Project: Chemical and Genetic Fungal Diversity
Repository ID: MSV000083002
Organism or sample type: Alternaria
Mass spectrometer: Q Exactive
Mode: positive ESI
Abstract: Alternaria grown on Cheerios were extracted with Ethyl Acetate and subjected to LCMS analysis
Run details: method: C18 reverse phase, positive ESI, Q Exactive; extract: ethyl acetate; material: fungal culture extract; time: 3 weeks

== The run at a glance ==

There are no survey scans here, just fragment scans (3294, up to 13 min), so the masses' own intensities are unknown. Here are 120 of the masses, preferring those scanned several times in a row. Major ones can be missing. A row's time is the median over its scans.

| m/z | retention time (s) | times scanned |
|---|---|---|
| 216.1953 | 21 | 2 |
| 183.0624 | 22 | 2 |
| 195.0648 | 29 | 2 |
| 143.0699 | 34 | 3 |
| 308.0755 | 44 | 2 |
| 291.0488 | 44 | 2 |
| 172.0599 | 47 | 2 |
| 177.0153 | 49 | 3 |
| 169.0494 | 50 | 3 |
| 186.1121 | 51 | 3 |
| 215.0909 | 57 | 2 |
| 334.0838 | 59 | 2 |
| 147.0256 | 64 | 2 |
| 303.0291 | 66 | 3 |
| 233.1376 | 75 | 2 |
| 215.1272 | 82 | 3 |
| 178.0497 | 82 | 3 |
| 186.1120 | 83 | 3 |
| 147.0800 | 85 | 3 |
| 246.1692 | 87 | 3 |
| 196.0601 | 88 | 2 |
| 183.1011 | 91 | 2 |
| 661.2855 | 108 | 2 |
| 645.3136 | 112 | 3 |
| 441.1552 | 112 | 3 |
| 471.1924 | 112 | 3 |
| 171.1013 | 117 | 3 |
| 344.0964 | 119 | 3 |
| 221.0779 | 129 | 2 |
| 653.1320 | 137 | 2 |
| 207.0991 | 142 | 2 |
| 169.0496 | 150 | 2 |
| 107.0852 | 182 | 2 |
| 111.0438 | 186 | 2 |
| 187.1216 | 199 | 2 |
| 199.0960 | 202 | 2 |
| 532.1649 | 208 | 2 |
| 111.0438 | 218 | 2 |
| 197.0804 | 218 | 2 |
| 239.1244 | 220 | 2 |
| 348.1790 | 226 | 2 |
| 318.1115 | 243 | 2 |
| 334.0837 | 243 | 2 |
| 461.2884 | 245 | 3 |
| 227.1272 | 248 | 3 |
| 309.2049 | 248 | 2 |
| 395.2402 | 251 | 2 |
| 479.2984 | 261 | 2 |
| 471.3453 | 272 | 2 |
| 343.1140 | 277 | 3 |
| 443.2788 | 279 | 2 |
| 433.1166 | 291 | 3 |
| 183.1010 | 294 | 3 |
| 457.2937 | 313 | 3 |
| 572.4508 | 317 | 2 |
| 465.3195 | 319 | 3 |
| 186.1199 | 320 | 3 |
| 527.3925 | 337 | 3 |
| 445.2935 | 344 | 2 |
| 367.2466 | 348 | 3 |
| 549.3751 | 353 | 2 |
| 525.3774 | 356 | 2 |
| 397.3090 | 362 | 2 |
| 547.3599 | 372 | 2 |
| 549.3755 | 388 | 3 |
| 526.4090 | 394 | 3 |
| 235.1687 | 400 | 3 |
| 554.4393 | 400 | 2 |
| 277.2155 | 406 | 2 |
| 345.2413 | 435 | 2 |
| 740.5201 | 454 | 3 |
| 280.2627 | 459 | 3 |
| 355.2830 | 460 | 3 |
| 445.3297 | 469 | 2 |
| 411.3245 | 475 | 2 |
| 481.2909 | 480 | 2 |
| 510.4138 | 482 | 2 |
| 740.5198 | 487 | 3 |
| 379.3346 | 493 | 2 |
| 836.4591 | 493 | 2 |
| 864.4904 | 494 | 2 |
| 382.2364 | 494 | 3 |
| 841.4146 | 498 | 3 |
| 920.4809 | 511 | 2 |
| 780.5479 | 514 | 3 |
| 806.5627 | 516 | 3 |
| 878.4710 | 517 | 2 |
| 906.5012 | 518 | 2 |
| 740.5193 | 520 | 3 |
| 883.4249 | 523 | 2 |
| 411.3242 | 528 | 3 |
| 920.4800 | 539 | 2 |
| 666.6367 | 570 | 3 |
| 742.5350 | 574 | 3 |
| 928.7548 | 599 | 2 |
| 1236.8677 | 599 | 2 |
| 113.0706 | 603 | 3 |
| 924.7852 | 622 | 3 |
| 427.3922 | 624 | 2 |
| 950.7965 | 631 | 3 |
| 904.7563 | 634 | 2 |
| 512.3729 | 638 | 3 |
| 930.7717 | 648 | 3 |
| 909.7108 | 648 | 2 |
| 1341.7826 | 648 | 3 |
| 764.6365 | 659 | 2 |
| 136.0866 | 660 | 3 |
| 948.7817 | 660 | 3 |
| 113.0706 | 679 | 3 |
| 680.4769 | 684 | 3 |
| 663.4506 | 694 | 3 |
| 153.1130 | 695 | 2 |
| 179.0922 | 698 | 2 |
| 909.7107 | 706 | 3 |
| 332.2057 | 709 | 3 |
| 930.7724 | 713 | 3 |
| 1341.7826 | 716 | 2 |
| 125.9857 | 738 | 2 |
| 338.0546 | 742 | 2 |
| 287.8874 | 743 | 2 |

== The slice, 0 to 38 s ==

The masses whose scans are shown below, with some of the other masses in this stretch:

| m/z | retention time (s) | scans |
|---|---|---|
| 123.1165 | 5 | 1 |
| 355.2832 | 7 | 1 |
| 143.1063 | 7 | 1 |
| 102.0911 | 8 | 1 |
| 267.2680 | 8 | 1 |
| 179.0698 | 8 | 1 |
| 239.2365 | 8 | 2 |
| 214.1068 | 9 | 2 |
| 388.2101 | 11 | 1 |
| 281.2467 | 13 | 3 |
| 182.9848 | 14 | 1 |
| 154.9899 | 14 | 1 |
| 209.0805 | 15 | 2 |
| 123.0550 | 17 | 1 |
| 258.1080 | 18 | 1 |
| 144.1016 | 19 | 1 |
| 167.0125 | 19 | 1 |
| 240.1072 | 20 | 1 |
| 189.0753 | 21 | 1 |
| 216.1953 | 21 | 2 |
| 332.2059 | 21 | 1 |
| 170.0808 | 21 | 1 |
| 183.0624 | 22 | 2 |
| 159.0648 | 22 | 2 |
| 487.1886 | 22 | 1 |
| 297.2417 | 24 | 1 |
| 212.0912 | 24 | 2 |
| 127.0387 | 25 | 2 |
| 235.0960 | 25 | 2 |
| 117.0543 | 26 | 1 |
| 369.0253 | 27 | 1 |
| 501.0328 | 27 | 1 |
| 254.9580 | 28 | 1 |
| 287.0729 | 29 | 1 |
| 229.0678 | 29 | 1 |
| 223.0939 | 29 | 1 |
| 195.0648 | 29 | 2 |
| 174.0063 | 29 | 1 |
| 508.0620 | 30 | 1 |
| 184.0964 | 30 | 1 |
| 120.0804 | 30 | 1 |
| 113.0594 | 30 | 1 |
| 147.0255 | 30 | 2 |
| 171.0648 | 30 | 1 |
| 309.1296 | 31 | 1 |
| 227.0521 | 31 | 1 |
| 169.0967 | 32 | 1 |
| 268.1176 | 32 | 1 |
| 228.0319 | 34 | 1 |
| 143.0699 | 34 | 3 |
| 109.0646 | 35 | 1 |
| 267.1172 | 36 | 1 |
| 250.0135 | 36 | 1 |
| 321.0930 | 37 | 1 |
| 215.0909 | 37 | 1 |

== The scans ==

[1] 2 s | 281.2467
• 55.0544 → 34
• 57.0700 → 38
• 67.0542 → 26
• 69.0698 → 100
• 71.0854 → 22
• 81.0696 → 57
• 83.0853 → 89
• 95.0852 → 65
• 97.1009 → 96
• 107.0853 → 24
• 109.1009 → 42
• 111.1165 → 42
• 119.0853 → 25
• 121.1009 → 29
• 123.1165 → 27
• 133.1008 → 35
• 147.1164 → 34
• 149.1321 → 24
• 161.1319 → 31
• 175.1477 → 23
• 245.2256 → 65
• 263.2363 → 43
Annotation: The ion is C18H33O2+. Likely class: Fatty Acyls.
Peak assignments:
  263.2363 = C18H31O+ (loss of H2O)
  245.2256 = C18H29+ (loss of 2 H2O)
  149.1321 = C11H17+
  147.1164 = C11H15+
  133.1008 = C10H13+
  123.1165 = C9H15+
  119.0853 = C9H11+
  111.1165 = C8H15+
  109.1009 = C8H13+
  107.0853 = C8H11+
  97.1009 = C7H13+
  95.0852 = C7H11+
  83.0853 = C6H11+
  81.0696 = C6H9+
  71.0854 = C5H11+
  69.0698 = C5H9+
  67.0542 = C5H7+
  57.0700 = C4H9+
  55.0544 = C4H7+

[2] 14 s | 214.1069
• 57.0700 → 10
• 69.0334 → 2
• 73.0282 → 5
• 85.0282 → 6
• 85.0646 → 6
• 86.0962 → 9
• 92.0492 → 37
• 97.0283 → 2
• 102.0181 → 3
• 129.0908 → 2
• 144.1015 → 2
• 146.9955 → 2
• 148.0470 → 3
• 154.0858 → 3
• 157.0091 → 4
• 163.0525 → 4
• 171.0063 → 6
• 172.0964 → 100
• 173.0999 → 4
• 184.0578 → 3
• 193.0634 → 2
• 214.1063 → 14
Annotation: The ion is C10H16NO4+.
Peak assignments:
  214.1063 = C10H16NO4+ precursor
  172.0964 = C8H14NO3+ (loss of C2H2O)
  92.0492 = C6H6N+
  86.0962 = C5H12N+
  85.0646 = C5H9O+
  85.0282 = C4H5O2+
  73.0282 = C3H5O2+
  57.0700 = C4H9+

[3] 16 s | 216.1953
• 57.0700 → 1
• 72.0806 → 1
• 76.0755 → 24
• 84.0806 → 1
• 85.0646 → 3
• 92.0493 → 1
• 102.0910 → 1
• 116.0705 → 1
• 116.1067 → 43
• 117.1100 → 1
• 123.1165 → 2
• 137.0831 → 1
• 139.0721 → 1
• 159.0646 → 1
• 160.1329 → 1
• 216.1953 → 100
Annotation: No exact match. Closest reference: 4-Hydroxy-1-(2-hydroxyethyl)-2,2,6,6-tetramethylpiperidine, CC1(C)CC(O)CC(C)(C)N1CCO ([M+H]+ 202.1802), shifted by +14.0157 (+CH2). Formula C12H25NO2, [M+H]+. The link is tentative.
Peak assignments:
  216.1953 = C12H26NO2+ precursor
  123.1165 = C9H15+
  116.1067 = C6H14NO+
  102.0910 = C5H12NO+
  85.0646 = C5H9O+
  84.0806 = C5H10N+
  76.0755 = C3H10NO+
  72.0806 = C4H10N+
  57.0700 = C4H9+

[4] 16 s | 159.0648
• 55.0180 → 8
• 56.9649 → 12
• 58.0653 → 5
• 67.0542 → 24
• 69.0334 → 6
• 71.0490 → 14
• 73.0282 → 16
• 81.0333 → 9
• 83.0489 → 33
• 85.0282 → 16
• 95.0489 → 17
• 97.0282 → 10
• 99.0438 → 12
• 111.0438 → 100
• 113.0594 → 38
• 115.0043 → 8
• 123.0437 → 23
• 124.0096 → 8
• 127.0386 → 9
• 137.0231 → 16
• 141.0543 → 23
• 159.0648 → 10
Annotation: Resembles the [M+H-H2O]+ spectrum of Quinic acid (O=C(O)C1(O)CC(O)C(O)C(O)C1, m/z 175.0601); the precursor differs by -O. That gives C7H11O4+. Treat the relationship as a lead only.
Peak assignments:
  159.0648 = C7H11O4+ precursor
  141.0543 = C7H9O3+ (loss of H2O)
  123.0437 = C7H7O2+ (loss of 2 H2O)
  113.0594 = C6H9O2+ (loss of CH2O2)
  111.0438 = C6H7O2+ (loss of CH4O2)
  99.0438 = C5H7O2+ (loss of C2H4O2)
  97.0282 = C5H5O2+ (loss of C2H6O2)
  95.0489 = C6H7O+ (loss of CH2O2 + H2O)
  85.0282 = C4H5O2+ (loss of C3H6O2)
  83.0489 = C5H7O+ (loss of C2H4O3)
  81.0333 = C5H5O+ (loss of C2H6O3)
  71.0490 = C4H7O+ (loss of C3H4O3)
  69.0334 = C4H5O+ (loss of C3H6O3)
  67.0542 = C5H7+ (loss of C2H4O4)
  55.0180 = C3H3O+

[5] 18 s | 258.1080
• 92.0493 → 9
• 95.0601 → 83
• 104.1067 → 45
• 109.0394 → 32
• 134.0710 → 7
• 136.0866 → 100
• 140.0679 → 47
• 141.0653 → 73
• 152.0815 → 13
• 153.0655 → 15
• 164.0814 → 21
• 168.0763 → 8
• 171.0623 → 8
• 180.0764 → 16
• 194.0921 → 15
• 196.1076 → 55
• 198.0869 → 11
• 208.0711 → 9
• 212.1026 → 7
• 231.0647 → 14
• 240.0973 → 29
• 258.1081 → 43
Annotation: Ion C10H16N3O5+, likely [M+H]+ of C10H15N3O5; structure open.
Peak assignments:
  258.1081 = C10H16N3O5+ precursor
  240.0973 = C10H14N3O4+ (loss of H2O)
  212.1026 = C9H14N3O3+ (loss of CH2O2)
  208.0711 = C9H10N3O3+
  198.0869 = C8H12N3O3+ (loss of C2H4O2)
  196.1076 = C9H14N3O2+ (loss of CH2O3)
  194.0921 = C9H12N3O2+ (loss of CH2O2 + H2O)
  180.0764 = C8H10N3O2+ (loss of C2H6O3)
  168.0763 = C7H10N3O2+ (loss of C3H6O3)
  164.0814 = C8H10N3O+ (loss of C2H6O4)
  153.0655 = C7H9N2O2+
  152.0815 = C7H10N3O+
  141.0653 = C6H9N2O2+
  136.0866 = C7H10N3+
  134.0710 = C7H8N3+
  109.0394 = C5H5N2O+
  95.0601 = C5H7N2+
  92.0493 = C6H6N+

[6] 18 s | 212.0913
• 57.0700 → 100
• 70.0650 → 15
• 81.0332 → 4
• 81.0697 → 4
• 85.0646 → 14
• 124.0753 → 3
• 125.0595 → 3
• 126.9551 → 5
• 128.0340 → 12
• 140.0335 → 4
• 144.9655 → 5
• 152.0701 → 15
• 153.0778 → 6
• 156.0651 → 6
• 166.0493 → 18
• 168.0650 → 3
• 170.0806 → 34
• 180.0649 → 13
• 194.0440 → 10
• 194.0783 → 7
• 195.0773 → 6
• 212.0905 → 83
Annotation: The ion is C10H14NO4+.
Peak assignments:
  212.0905 = C10H14NO4+ precursor
  180.0649 = C9H10NO3+ (loss of CH4O)
  170.0806 = C8H12NO3+ (loss of C2H2O)
  166.0493 = C8H8NO3+ (loss of C2H6O)
  156.0651 = C7H10NO3+ (loss of C3H4O)
  152.0701 = C8H10NO2+ (loss of C2H4O2)
  140.0335 = C6H6NO3+ (loss of C4H8O)
  128.0340 = C5H6NO3+ (loss of C5H8O)
  85.0646 = C5H9O+
  70.0650 = C4H8N+
  57.0700 = C4H9+

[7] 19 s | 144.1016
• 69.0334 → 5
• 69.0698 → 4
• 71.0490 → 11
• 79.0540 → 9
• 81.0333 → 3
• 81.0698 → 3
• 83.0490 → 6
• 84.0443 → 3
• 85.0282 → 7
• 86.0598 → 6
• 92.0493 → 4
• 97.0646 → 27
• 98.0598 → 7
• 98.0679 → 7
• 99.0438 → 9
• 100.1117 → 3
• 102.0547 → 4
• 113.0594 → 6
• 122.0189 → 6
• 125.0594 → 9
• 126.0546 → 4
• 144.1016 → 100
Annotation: The ion is C7H14NO2+.
Peak assignments:
  144.1016 = C7H14NO2+ precursor
  113.0594 = C6H9O2+ (loss of CH5N)
  102.0547 = C4H8NO2+ (loss of C3H6)
  100.1117 = C6H14N+ (loss of CO2)
  99.0438 = C5H7O2+ (loss of C2H7N)
  98.0598 = C5H8NO+ (loss of C2H6O)
  97.0646 = C6H9O+ (loss of CH5NO)
  92.0493 = C6H6N+
  86.0598 = C4H8NO+ (loss of C3H6O)
  85.0282 = C4H5O2+ (loss of C3H9N)
  84.0443 = C4H6NO+ (loss of C3H8O)
  83.0490 = C5H7O+ (loss of C2H7NO)
  81.0698 = C6H9+ (loss of CH5NO2)
  81.0333 = C5H5O+
  79.0540 = C6H7+
  71.0490 = C4H7O+ (loss of C3H7NO)
  69.0698 = C5H9+ (loss of C2H5NO2)
  69.0334 = C4H5O+ (loss of C3H9NO)

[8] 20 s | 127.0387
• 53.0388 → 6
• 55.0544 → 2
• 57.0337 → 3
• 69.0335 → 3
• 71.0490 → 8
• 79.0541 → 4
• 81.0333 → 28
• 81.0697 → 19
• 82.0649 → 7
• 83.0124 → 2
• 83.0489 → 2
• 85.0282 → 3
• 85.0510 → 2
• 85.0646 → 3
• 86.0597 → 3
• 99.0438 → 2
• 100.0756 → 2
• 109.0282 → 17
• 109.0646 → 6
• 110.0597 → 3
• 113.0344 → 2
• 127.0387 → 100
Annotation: The ion is C6H7O3+.
Peak assignments:
  127.0387 = C6H7O3+ precursor
  109.0282 = C6H5O2+ (loss of H2O)
  99.0438 = C5H7O2+ (loss of CO)
  85.0282 = C4H5O2+ (loss of C2H2O)
  83.0489 = C5H7O+ (loss of CO2)
  83.0124 = C4H3O2+ (loss of C2H4O)
  81.0333 = C5H5O+ (loss of CH2O2)
  71.0490 = C4H7O+ (loss of C2O2)
  69.0335 = C4H5O+ (loss of C2H2O2)
  57.0337 = C3H5O+ (loss of C3H2O2)
  55.0544 = C4H7+ (loss of C2O3)
  53.0388 = C4H5+ (loss of C2H2O3)

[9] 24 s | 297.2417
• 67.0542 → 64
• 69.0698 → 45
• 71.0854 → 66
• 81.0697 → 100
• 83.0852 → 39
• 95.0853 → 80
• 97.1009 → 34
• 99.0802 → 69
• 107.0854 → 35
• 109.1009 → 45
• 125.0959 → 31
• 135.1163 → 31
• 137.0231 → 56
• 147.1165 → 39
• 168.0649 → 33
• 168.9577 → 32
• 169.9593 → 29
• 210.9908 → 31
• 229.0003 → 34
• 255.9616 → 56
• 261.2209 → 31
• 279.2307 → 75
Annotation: The ion is C18H33O3+.
Peak assignments:
  279.2307 = C18H31O2+ (loss of H2O)
  261.2209 = C18H29O+ (loss of 2 H2O)
  147.1165 = C11H15+
  135.1163 = C10H15+
  125.0959 = C8H13O+
  109.1009 = C8H13+
  107.0854 = C8H11+
  99.0802 = C6H11O+
  97.1009 = C7H13+
  95.0853 = C7H11+
  83.0852 = C6H11+
  81.0697 = C6H9+
  71.0854 = C5H11+
  69.0698 = C5H9+
  67.0542 = C5H7+

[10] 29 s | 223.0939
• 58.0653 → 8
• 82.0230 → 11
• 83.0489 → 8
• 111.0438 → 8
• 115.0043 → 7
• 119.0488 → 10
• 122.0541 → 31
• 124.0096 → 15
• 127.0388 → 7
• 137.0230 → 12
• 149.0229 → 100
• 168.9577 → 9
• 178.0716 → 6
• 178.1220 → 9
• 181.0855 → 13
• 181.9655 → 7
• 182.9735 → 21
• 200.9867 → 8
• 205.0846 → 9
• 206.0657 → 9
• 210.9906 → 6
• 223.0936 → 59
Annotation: Tentative composition C10H16NaO4+. This scan alone may not settle the call.

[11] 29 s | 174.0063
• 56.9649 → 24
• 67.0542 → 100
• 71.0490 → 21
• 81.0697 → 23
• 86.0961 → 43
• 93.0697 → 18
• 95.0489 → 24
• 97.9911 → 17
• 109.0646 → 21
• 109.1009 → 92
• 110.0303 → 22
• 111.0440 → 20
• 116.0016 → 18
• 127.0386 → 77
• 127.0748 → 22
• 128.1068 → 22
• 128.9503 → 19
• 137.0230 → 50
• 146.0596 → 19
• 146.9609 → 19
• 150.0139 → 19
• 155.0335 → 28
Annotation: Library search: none. No confident formula. Low-mass fragments fit 127.0386 C6H7O3+, 111.0440 C6H7O2+, 95.0489 C6H7O+.

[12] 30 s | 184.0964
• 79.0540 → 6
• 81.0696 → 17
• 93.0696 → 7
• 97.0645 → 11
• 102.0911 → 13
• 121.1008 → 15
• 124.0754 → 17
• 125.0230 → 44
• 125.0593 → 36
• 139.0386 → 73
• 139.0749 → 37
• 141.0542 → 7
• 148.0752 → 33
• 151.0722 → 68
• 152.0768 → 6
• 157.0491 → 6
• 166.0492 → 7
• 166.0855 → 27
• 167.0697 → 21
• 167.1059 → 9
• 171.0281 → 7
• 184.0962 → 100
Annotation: The ion is C9H14NO3+.
Peak assignments:
  184.0962 = C9H14NO3+ precursor
  167.0697 = C9H11O3+ (loss of NH3)
  166.0855 = C9H12NO2+ (loss of H2O)
  148.0752 = C9H10NO+ (loss of 2 H2O)
  141.0542 = C7H9O3+ (loss of C2H5N)
  139.0749 = C8H11O2+ (loss of CH3NO)
  139.0386 = C7H7O3+ (loss of C2H7N)
  125.0593 = C7H9O2+ (loss of C2H5NO)
  125.0230 = C6H5O3+ (loss of C3H9N)
  124.0754 = C7H10NO+ (loss of C2H4O2)
  102.0911 = C5H12NO+ (loss of C4H2O2)
  97.0645 = C6H9O+ (loss of C3H5NO2)
  93.0696 = C7H9+ (loss of C2H5NO3)
  81.0696 = C6H9+
  79.0540 = C6H7+

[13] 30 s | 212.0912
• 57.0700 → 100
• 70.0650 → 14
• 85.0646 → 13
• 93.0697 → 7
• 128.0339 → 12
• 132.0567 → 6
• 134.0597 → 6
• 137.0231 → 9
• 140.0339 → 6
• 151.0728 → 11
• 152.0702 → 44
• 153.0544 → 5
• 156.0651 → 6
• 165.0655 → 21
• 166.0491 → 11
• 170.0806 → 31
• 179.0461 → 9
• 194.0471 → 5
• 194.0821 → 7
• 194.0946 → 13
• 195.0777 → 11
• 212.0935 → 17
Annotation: The ion is C10H14NO4+.
Peak assignments:
  212.0935 = C10H14NO4+ precursor
  170.0806 = C8H12NO3+ (loss of C2H2O)
  166.0491 = C8H8NO3+ (loss of C2H6O)
  156.0651 = C7H10NO3+ (loss of C3H4O)
  153.0544 = C8H9O3+ (loss of C2H5NO)
  152.0702 = C8H10NO2+ (loss of C2H4O2)
  140.0339 = C6H6NO3+ (loss of C4H8O)
  137.0231 = C7H5O3+ (loss of C3H9NO)
  134.0597 = C8H8NO+ (loss of C2H6O3)
  128.0339 = C5H6NO3+ (loss of C5H8O)
  93.0697 = C7H9+
  85.0646 = C5H9O+
  70.0650 = C4H8N+
  57.0700 = C4H9+

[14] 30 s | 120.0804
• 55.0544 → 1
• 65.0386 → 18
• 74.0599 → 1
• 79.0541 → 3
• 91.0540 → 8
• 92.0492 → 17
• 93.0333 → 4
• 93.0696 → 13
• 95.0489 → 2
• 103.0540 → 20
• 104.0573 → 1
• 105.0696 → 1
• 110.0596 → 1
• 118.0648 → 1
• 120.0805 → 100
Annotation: The ion is C8H10N+.
Peak assignments:
  120.0805 = C8H10N+ precursor
  103.0540 = C8H7+ (loss of NH3)
  93.0696 = C7H9+ (loss of HCN)
  92.0492 = C6H6N+ (loss of C2H4)
  91.0540 = C7H7+ (loss of CH3N)
  79.0541 = C6H7+ (loss of C2H3N)
  65.0386 = C5H5+ (loss of C3H5N)

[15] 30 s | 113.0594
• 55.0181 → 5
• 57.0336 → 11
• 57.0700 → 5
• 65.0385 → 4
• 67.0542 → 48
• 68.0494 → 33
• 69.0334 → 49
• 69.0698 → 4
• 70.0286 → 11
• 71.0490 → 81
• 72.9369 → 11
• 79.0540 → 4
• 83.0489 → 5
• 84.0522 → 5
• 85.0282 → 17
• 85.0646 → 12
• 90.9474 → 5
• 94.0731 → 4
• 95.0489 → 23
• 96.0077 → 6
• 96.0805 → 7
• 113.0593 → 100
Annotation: The ion is C6H9O2+.
Structure candidates for C6H10O3 [M+H-H2O]+, most likely first:
  (Hydroxyethyl)methacrylate, C=C(C)C(=O)OCCO, p=14%
  not listed, p=86%
Peak assignments:
  113.0593 = C6H9O2+ precursor
  95.0489 = C6H7O+ (loss of H2O)
  85.0646 = C5H9O+ (loss of CO)
  85.0282 = C4H5O2+ (loss of C2H4)
  83.0489 = C5H7O+ (loss of CH2O)
  71.0490 = C4H7O+ (loss of C2H2O)
  69.0698 = C5H9+ (loss of CO2)
  69.0334 = C4H5O+ (loss of C2H4O)
  67.0542 = C5H7+ (loss of CH2O2)
  65.0385 = C5H5+ (loss of CH4O2)
  57.0700 = C4H9+ (loss of C2O2)
  57.0336 = C3H5O+ (loss of C3H4O)
  55.0181 = C3H3O+ (loss of C3H6O)

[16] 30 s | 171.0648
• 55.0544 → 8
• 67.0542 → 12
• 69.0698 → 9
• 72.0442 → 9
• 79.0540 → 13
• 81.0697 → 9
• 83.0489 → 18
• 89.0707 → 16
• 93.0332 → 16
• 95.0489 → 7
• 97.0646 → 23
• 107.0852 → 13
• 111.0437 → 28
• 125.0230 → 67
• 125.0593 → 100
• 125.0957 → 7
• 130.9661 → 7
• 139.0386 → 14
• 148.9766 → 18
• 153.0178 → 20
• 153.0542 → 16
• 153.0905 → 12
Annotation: Ion C8H11O4+, likely [M+H]+ of C8H10O4; structure open.
Peak assignments:
  153.0542 = C8H9O3+ (loss of H2O)
  139.0386 = C7H7O3+ (loss of CH4O)
  125.0593 = C7H9O2+ (loss of CH2O2)
  125.0230 = C6H5O3+ (loss of C2H6O)
  111.0437 = C6H7O2+ (loss of C2H4O2)
  97.0646 = C6H9O+ (loss of C2H2O3)
  95.0489 = C6H7O+ (loss of C2H4O3)
  93.0332 = C6H5O+ (loss of C2H6O3)
  83.0489 = C5H7O+ (loss of C3H4O3)
  81.0697 = C6H9+ (loss of C2H2O4)
  79.0540 = C6H7+ (loss of C2H4O4)
  69.0698 = C5H9+
  67.0542 = C5H7+
  55.0544 = C4H7+

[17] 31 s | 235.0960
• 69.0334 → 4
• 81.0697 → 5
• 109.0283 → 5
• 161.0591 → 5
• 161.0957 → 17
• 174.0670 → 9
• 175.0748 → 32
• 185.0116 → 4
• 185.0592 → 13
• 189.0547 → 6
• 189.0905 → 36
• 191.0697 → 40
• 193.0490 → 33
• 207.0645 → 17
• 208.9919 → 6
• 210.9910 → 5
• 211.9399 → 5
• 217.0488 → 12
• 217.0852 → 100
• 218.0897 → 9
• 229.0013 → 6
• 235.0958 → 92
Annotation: Ion C13H15O4+, likely [M+H]+ of C13H14O4; structure open.
Peak assignments:
  235.0958 = C13H15O4+ precursor
  217.0852 = C13H13O3+ (loss of H2O)
  207.0645 = C11H11O4+ (loss of C2H4)
  193.0490 = C10H9O4+ (loss of C3H6)
  191.0697 = C11H11O3+ (loss of C2H4O)
  189.0905 = C12H13O2+ (loss of CH2O2)
  189.0547 = C11H9O3+ (loss of C2H6O)
  185.0592 = C12H9O2+
  175.0748 = C11H11O2+ (loss of C2H4O2)
  161.0957 = C11H13O+ (loss of C2H2O3)
  161.0591 = C10H9O2+ (loss of C3H6O2)
  109.0283 = C6H5O2+
  81.0697 = C6H9+
  69.0334 = C4H5O+

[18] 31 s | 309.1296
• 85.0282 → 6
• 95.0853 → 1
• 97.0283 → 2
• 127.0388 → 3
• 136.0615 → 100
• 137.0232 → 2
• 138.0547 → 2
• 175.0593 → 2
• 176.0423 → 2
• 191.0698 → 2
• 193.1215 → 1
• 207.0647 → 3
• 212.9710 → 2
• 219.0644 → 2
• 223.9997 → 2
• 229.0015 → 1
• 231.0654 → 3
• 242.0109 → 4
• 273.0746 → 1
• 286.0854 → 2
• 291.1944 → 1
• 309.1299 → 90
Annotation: Ion C12H17N6O4+, likely [M+H]+ of C12H16N6O4; structure open.
Structure candidates for C12H16N6O4 [M+H]+, most likely first:
  NECA, CCNC(=O)C1OC(n2cnc3c(N)ncnc32)C(O)C1O, p=27%
  CC(=N)OCC1OC(n2cnc3c(N)ncnc32)C(O)C1O (in silico), p=3%
  not listed, p=70%
Peak assignments:
  309.1299 = C12H17N6O4+ precursor
  136.0615 = C5H6N5+
  85.0282 = C4H5O2+

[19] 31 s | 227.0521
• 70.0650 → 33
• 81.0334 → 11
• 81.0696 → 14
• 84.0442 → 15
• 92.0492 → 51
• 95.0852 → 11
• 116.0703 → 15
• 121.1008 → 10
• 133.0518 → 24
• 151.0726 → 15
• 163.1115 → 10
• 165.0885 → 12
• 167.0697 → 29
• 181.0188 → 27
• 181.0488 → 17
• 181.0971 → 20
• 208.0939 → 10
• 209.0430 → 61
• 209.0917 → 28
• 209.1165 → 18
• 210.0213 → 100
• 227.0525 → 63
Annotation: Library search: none. No confident formula. Low-mass fragments fit 92.0492 C6H6N+, 84.0442 C4H6NO+, 81.0334 C5H5O+.

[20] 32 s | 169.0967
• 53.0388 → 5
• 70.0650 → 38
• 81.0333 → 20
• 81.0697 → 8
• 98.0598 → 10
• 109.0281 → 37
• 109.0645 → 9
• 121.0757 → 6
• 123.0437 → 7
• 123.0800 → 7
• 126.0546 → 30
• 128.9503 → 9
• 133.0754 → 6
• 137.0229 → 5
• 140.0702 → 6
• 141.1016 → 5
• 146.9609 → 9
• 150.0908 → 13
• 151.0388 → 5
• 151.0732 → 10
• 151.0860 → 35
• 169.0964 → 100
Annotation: Tentative composition C8H13N2O2+.
Peak assignments:
  169.0964 = C8H13N2O2+ precursor
  151.0860 = C8H11N2O+ (loss of H2O)
  141.1016 = C7H13N2O+ (loss of CO)
  140.0702 = C7H10NO2+ (loss of CH3N)
  133.0754 = C8H9N2+ (loss of 2 H2O)
  126.0546 = C6H8NO2+ (loss of C2H5N)
  123.0437 = C7H7O2+ (loss of CH6N2)
  121.0757 = C7H9N2+ (loss of CH4O2)
  109.0645 = C7H9O+ (loss of CH4N2O)
  109.0281 = C6H5O2+ (loss of C2H8N2)
  98.0598 = C5H8NO+ (loss of C3H5NO)
  81.0697 = C6H9+ (loss of C2H4N2O2)
  81.0333 = C5H5O+ (loss of C3H8N2O)
  70.0650 = C4H8N+ (loss of C4H5NO2)
  53.0388 = C4H5+

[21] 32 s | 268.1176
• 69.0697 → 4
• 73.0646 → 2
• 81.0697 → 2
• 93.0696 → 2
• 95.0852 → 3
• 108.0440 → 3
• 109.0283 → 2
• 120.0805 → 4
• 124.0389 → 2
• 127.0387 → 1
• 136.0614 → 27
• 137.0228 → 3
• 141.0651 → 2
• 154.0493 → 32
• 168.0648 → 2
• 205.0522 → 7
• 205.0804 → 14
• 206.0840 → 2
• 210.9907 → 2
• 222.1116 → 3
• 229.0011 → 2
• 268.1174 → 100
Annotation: Tentative composition C13H18NO5+. This scan alone may not settle the call.

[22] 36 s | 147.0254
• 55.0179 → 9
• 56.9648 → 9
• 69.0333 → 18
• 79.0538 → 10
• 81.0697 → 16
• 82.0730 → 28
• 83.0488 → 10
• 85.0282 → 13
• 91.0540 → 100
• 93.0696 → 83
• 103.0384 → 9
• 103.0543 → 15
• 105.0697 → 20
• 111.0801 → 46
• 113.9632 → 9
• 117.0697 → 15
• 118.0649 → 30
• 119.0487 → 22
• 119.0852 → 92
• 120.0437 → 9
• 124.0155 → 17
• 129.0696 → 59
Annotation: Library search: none. No confident formula.

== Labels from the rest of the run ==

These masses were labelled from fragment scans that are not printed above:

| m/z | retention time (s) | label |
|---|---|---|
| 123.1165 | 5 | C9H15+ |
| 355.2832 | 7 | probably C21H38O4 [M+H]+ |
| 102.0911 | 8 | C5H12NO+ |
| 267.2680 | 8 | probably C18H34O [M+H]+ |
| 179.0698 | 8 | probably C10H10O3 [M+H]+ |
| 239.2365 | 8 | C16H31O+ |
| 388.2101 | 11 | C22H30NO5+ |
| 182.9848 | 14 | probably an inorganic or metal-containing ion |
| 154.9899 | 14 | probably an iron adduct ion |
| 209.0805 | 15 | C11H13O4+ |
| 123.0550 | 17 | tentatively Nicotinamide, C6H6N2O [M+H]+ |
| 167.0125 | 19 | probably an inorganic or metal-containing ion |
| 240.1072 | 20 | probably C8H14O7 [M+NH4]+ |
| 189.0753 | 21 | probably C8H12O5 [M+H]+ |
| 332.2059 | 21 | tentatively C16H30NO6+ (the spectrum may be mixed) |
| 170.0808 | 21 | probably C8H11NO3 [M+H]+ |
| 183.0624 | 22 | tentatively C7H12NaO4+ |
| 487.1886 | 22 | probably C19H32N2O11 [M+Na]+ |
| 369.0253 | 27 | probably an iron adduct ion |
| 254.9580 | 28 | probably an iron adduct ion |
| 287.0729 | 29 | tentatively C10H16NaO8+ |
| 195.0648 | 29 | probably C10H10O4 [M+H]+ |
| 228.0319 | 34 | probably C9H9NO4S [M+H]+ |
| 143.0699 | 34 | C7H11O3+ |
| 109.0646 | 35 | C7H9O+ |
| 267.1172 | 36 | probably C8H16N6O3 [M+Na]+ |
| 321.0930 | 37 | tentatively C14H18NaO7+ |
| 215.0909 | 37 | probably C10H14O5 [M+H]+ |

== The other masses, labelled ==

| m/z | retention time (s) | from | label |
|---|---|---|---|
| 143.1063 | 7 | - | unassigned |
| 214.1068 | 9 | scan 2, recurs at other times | C10H16NO4+ (perhaps background, or a peak's tail) |
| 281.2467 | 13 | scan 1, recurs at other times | C18H33O2+ (perhaps background, or a peak's tail) |
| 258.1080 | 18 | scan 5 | probably C10H15N3O5 [M+H]+ |
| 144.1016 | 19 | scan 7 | C7H14NO2+ |
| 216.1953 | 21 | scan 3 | probably C12H25NO2 [M+H]+ |
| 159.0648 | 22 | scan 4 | C7H11O4+ |
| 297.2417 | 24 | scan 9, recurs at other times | C18H33O3+ (perhaps background, or a peak's tail) |
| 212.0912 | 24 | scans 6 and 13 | C10H14NO4+ |
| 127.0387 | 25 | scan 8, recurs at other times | C6H7O3+ (perhaps background, or a peak's tail) |
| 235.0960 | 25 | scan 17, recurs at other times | probably C13H14O4 [M+H]+ (perhaps background, or a peak's tail) |
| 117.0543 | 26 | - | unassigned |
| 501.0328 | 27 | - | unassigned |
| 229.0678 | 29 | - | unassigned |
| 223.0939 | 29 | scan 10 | tentatively C10H16NaO4+ |
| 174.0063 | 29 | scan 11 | unassigned |
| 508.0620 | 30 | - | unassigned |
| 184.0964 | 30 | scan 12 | C9H14NO3+ |
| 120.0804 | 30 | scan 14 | C8H10N+ |
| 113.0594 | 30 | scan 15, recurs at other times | C6H9O2+ (perhaps background, or a peak's tail) |
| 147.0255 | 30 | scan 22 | unassigned |
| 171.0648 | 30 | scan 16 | probably C8H10O4 [M+H]+ |
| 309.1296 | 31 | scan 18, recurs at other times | probably C12H16N6O4 [M+H]+ (perhaps background, or a peak's tail) |
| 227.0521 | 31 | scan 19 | unassigned |
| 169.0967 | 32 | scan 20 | tentatively C8H13N2O2+ |
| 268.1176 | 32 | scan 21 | tentatively C13H18NO5+ |
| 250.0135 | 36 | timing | probably [M+Na]+ of the molecule that gives 228.0319 (C9H9NO4S) |

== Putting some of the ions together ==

- At 34 s, 2 masses probably come from one molecule, C9H9NO4S: 228.0319 [M+H]+ and 250.0135 [M+Na]+.